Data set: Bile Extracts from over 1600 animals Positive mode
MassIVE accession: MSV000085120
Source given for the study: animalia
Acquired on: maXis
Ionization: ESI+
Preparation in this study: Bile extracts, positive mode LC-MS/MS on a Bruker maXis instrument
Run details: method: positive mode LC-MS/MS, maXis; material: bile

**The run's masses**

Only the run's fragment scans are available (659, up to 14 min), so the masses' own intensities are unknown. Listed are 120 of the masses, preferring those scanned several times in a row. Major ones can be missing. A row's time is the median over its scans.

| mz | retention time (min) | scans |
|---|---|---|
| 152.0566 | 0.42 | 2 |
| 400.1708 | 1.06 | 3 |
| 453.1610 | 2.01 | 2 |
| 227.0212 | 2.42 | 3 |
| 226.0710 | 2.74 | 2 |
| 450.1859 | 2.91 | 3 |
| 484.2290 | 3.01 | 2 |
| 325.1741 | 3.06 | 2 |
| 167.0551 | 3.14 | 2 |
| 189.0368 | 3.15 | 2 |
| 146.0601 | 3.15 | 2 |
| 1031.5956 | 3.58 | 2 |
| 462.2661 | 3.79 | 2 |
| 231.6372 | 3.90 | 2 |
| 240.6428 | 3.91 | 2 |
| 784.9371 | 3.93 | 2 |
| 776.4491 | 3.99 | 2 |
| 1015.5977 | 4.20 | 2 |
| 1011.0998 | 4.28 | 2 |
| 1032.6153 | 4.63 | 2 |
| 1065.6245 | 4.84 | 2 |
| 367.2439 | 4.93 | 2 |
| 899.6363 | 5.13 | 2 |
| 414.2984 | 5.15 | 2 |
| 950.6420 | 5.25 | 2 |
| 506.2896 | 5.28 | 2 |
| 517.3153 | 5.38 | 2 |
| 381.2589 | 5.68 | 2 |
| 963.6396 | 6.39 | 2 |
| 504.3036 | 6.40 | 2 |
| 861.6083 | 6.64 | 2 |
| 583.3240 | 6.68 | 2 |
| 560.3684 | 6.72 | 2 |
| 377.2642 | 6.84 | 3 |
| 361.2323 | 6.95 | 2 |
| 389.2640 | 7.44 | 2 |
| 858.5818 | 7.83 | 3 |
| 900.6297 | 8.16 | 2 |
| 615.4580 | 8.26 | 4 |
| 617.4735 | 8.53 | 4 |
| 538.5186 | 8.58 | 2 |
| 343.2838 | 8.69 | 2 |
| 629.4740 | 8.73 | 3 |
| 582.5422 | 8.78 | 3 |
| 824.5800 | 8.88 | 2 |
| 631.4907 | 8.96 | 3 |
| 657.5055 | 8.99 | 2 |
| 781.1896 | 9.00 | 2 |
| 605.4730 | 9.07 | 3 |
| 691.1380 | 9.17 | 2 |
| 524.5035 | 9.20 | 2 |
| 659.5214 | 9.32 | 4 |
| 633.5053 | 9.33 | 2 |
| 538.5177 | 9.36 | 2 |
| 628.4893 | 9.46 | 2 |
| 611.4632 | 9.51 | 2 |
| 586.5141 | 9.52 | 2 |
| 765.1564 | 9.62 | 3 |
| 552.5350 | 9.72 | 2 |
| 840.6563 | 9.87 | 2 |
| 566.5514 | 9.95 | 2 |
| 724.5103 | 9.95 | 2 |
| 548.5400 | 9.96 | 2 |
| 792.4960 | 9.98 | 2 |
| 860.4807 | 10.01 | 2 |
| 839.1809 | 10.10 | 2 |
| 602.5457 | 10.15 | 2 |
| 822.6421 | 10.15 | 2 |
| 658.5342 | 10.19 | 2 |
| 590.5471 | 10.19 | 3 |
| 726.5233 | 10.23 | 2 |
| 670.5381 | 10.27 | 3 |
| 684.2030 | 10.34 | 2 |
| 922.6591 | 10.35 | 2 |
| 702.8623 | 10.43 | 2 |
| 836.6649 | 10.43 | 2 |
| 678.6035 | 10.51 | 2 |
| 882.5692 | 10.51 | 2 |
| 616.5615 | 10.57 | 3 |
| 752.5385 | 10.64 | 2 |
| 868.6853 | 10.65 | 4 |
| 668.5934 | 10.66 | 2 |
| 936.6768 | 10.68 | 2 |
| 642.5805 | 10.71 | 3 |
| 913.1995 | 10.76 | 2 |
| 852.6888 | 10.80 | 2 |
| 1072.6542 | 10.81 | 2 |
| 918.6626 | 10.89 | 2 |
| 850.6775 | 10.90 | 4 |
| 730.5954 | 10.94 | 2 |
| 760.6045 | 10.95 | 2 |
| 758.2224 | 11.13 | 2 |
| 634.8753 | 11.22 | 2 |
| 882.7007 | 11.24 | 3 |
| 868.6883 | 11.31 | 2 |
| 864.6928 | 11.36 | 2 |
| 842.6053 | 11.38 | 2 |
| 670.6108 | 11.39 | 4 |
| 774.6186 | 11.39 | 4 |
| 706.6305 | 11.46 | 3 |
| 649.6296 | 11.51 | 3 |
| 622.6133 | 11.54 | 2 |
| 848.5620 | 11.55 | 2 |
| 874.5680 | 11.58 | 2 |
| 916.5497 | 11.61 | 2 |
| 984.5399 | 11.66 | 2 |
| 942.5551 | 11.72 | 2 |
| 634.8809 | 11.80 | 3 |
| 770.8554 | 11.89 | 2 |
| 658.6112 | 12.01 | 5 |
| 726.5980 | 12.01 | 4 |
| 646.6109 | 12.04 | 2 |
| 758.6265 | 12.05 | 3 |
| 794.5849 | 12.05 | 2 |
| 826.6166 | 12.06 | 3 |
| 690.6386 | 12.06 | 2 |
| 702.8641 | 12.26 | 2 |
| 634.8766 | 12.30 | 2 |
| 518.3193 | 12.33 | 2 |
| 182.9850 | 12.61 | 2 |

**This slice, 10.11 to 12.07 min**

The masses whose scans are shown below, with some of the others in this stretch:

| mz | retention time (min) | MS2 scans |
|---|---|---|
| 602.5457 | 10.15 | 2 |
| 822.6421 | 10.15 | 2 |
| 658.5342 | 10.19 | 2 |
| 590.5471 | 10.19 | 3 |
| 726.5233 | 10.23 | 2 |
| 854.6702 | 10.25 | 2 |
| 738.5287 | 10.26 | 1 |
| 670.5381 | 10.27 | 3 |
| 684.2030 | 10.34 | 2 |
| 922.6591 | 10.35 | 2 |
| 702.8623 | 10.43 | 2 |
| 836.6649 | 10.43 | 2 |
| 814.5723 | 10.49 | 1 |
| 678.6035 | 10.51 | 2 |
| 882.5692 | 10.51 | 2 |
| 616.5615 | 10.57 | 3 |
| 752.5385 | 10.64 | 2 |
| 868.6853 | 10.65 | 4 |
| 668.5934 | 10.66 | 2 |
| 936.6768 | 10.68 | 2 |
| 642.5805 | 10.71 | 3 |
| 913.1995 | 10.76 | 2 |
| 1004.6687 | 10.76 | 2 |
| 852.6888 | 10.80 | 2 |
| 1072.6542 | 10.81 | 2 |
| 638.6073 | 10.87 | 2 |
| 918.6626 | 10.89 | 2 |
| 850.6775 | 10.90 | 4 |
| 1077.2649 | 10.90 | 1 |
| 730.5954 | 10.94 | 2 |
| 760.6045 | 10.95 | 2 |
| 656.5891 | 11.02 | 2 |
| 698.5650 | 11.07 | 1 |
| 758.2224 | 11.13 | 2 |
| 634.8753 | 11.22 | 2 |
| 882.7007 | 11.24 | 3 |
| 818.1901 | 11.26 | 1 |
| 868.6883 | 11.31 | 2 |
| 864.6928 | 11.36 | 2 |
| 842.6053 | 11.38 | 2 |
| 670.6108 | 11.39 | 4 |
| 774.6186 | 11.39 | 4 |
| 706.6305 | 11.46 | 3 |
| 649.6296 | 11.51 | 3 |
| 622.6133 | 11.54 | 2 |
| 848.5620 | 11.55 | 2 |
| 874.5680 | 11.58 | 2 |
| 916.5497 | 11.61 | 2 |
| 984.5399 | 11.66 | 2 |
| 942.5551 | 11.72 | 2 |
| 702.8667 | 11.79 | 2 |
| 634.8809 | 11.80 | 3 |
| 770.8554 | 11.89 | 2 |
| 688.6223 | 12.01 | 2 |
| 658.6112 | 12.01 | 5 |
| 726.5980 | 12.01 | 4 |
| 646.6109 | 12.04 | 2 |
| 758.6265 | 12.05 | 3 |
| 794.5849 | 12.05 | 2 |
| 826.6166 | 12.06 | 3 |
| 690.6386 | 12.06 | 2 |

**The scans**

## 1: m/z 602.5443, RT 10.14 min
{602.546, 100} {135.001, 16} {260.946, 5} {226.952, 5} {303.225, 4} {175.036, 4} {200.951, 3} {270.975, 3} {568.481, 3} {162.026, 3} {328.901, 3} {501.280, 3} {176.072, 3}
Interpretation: Composition C37H73NNaO3+; not identified further. This ion alone may not settle the call.

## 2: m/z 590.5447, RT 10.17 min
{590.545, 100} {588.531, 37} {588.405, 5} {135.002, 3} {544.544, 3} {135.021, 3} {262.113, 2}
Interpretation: Composition C36H73NNaO3+; not identified further. This ion alone may not settle the call.

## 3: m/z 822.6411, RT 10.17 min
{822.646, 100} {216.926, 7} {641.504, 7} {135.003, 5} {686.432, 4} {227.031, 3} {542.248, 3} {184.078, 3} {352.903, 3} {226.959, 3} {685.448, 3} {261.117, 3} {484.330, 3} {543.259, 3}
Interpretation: Tentative composition C46H89NNaO9+. A better scan would help confirm this.

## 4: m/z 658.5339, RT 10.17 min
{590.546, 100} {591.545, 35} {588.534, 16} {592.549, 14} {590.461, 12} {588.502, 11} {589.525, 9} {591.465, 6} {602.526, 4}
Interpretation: Reads as inorganic or metal-containing ion. Confidence 0.80.

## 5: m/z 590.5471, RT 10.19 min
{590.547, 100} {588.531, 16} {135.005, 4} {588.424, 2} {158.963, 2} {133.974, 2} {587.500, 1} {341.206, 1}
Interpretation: Composition C36H73NNaO3+; not identified further. This ion alone may not settle the call.

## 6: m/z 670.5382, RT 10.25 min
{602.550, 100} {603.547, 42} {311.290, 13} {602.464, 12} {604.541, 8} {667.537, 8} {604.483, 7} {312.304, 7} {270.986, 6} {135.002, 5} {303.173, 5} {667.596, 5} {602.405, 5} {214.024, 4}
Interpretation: Reads as inorganic or metal-containing ion. Confidence 0.80.

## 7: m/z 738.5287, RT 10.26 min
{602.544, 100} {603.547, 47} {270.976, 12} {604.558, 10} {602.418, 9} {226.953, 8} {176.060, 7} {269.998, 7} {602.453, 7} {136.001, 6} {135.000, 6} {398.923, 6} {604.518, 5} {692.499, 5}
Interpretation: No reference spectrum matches. Candidate ion formulas, none certain: C38H77NO10P+, score 0.10.

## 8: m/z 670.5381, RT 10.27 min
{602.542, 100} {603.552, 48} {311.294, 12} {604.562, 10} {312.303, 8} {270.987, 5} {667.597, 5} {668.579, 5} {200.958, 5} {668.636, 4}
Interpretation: Reads as inorganic or metal-containing ion. A better scan would help confirm this. Confidence 0.78.

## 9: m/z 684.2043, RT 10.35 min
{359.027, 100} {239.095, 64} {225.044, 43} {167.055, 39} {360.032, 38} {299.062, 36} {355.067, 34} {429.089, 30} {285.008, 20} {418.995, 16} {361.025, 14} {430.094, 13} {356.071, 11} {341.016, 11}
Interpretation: Reads as siloxane background ion. Confidence 0.95.

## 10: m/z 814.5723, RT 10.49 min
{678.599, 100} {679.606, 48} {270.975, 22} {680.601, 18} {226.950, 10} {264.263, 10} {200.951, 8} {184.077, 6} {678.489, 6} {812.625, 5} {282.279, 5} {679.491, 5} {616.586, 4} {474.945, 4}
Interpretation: Tentative composition C48H81NO7P+. This ion alone may not settle the call.

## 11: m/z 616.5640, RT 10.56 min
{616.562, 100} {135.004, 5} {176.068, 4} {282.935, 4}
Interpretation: Tentative composition C40H74NO3+. A better scan would help confirm this.

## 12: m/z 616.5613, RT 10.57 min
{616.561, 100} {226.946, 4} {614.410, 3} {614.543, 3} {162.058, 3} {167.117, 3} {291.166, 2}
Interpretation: Tentative composition C40H74NO3+. A better scan would help confirm this.

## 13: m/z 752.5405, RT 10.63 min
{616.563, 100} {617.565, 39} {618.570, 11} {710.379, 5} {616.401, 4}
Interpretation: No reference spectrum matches. Candidate ion formulas, none certain: C39H79NO10P+, score 0.16; C46H74NO7+, score 0.11.

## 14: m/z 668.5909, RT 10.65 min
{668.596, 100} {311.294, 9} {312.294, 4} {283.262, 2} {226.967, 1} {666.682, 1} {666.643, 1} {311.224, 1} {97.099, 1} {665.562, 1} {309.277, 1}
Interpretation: A weak lead: Cer 44:6;O2, C44H77NO3, [M+H]+. A better scan would help confirm this. Confidence 0.68.
Fragment ions: m/z 668.596 C44H78NO3+ (precursor); m/z 311.294 C20H39O2+; m/z 309.277 C20H37O2+; m/z 283.262 C18H35O2+

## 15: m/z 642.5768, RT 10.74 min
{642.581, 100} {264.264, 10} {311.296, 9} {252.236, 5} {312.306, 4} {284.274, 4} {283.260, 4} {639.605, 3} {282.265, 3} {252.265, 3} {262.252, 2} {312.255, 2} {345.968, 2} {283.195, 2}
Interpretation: Tentative composition C42H76NO3+. A better scan would help confirm this.

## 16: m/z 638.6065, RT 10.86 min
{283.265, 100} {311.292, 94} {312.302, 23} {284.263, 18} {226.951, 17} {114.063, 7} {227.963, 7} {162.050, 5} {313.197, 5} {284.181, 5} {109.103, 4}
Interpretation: Tentative composition C40H80NO4+. Confidence 0.85.
Fragment ions: m/z 311.292 C20H39O2+; m/z 283.265 C18H35O2+

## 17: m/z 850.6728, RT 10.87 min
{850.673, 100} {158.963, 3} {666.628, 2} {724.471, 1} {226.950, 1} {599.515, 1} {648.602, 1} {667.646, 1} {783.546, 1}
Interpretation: Tentative composition C48H93NNaO9+. This ion alone may not settle the call.

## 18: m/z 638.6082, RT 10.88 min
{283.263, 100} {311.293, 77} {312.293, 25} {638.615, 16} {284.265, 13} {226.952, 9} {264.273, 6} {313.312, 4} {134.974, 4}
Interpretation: Tentative composition C40H80NO4+. Confidence 0.85.
Fragment ions: m/z 313.312 C20H41O2+; m/z 311.293 C20H39O2+; m/z 283.263 C18H35O2+

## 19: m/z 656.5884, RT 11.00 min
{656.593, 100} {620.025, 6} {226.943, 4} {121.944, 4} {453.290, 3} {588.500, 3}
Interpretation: Tentative composition C41H79NNaO3+. This ion alone may not settle the call.

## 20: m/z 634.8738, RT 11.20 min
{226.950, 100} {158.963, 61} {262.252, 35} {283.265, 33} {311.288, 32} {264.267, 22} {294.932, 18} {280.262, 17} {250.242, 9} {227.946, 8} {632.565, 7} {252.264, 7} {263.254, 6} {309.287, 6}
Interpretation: Reads as salt cluster ion. A better scan would help confirm this. Confidence 0.78.

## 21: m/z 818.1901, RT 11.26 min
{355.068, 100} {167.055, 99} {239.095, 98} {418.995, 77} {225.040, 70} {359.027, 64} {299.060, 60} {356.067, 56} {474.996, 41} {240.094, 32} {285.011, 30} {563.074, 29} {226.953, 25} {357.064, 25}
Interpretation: Reads as siloxane background ion. Confidence 0.95.

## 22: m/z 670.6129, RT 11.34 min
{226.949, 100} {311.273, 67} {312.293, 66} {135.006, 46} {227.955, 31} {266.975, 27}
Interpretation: Tentative composition C44H80NO3+. A better scan would help confirm this.

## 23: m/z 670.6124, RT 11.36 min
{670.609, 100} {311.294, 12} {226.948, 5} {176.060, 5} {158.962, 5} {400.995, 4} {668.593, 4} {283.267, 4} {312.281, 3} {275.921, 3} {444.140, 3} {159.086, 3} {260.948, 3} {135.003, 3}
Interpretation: Tentative composition C44H80NO3+. A better scan would help confirm this.

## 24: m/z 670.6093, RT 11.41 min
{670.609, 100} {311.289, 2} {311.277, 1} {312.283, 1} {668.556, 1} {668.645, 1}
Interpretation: Tentative composition C44H80NO3+. A better scan would help confirm this.

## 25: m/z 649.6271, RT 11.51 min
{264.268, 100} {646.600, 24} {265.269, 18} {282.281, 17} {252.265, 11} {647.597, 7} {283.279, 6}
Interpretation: Likely the lipid Cer 42:2;O2 (C42H81NO3, [M+H]+). What was isolated is the M+1 isotope of that ion. Confidence 0.74.

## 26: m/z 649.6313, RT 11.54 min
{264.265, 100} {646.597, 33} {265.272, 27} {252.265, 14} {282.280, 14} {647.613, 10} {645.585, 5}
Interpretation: Likely the lipid Cer 42:2;O2 (C42H81NO3, [M+H]+). What was isolated is the M+1 isotope of that ion. Confidence 0.75.

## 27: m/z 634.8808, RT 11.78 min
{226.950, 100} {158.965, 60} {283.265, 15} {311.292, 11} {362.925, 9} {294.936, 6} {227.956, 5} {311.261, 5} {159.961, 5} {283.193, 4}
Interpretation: Reads as salt cluster ion. Confidence 0.80.

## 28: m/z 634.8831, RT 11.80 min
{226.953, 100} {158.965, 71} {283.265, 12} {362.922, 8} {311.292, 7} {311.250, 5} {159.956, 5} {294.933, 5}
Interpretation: Reads as inorganic or metal-containing ion. Confidence 0.80.

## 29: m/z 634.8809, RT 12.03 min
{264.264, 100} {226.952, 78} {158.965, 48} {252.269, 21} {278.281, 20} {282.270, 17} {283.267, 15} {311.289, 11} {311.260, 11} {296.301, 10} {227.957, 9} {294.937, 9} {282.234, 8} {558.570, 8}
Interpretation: Reads as salt cluster ion. A better scan would help confirm this. Confidence 0.75.

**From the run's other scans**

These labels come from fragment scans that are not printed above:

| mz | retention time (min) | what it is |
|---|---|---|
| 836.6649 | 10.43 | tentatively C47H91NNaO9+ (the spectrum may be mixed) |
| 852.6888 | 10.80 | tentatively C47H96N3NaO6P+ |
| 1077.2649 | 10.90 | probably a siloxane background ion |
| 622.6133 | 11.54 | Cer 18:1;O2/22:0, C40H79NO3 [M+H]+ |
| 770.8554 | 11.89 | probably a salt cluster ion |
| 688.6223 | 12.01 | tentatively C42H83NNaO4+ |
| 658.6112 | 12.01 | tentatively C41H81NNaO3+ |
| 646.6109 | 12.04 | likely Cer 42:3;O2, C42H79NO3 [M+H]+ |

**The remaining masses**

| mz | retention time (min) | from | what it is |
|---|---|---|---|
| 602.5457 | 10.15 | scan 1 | probably C37H73NNaO3+ |
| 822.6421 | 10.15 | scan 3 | tentatively C46H89NNaO9+ |
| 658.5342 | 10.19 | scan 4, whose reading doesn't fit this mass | unknown |
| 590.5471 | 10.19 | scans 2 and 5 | probably C36H73NNaO3+ |
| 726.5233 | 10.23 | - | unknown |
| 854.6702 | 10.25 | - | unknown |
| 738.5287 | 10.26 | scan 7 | unknown |
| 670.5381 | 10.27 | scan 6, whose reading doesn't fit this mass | unknown |
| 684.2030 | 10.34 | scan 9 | probably a siloxane background ion |
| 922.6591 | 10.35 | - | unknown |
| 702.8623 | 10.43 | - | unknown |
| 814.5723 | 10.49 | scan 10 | tentatively C48H81NO7P+ |
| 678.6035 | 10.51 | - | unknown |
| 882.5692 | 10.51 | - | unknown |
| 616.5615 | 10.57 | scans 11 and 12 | tentatively C40H74NO3+ |
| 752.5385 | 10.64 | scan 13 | unknown |
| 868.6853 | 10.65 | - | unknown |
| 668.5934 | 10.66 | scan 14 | tentatively Cer 44:6;O2, C44H77NO3 [M+H]+ |
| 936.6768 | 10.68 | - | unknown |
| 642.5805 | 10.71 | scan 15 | tentatively C42H76NO3+ |
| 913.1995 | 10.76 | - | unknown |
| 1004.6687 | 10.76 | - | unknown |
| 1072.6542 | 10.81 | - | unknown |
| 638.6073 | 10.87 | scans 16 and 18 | tentatively C40H80NO4+ |
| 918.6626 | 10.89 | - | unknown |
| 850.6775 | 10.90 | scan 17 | tentatively C48H93NNaO9+ |
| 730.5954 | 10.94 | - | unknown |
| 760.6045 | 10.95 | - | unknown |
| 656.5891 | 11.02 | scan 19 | tentatively C41H79NNaO3+ |
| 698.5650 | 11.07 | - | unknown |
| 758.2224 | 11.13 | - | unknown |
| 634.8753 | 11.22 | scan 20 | probably a salt cluster ion |
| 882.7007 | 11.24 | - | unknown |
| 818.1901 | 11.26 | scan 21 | probably a siloxane background ion |
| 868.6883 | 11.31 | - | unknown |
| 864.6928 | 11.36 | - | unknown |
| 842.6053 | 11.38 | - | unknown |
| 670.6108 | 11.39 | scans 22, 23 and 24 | tentatively C44H80NO3+ |
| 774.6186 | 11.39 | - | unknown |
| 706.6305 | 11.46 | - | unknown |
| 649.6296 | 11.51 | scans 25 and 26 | perhaps an isotope peak of C42H82NO3+ |
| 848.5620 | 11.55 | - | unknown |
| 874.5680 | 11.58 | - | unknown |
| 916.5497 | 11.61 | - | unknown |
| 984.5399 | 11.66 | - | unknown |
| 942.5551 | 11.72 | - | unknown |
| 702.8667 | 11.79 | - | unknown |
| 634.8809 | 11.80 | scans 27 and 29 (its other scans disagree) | probably a salt cluster ion |
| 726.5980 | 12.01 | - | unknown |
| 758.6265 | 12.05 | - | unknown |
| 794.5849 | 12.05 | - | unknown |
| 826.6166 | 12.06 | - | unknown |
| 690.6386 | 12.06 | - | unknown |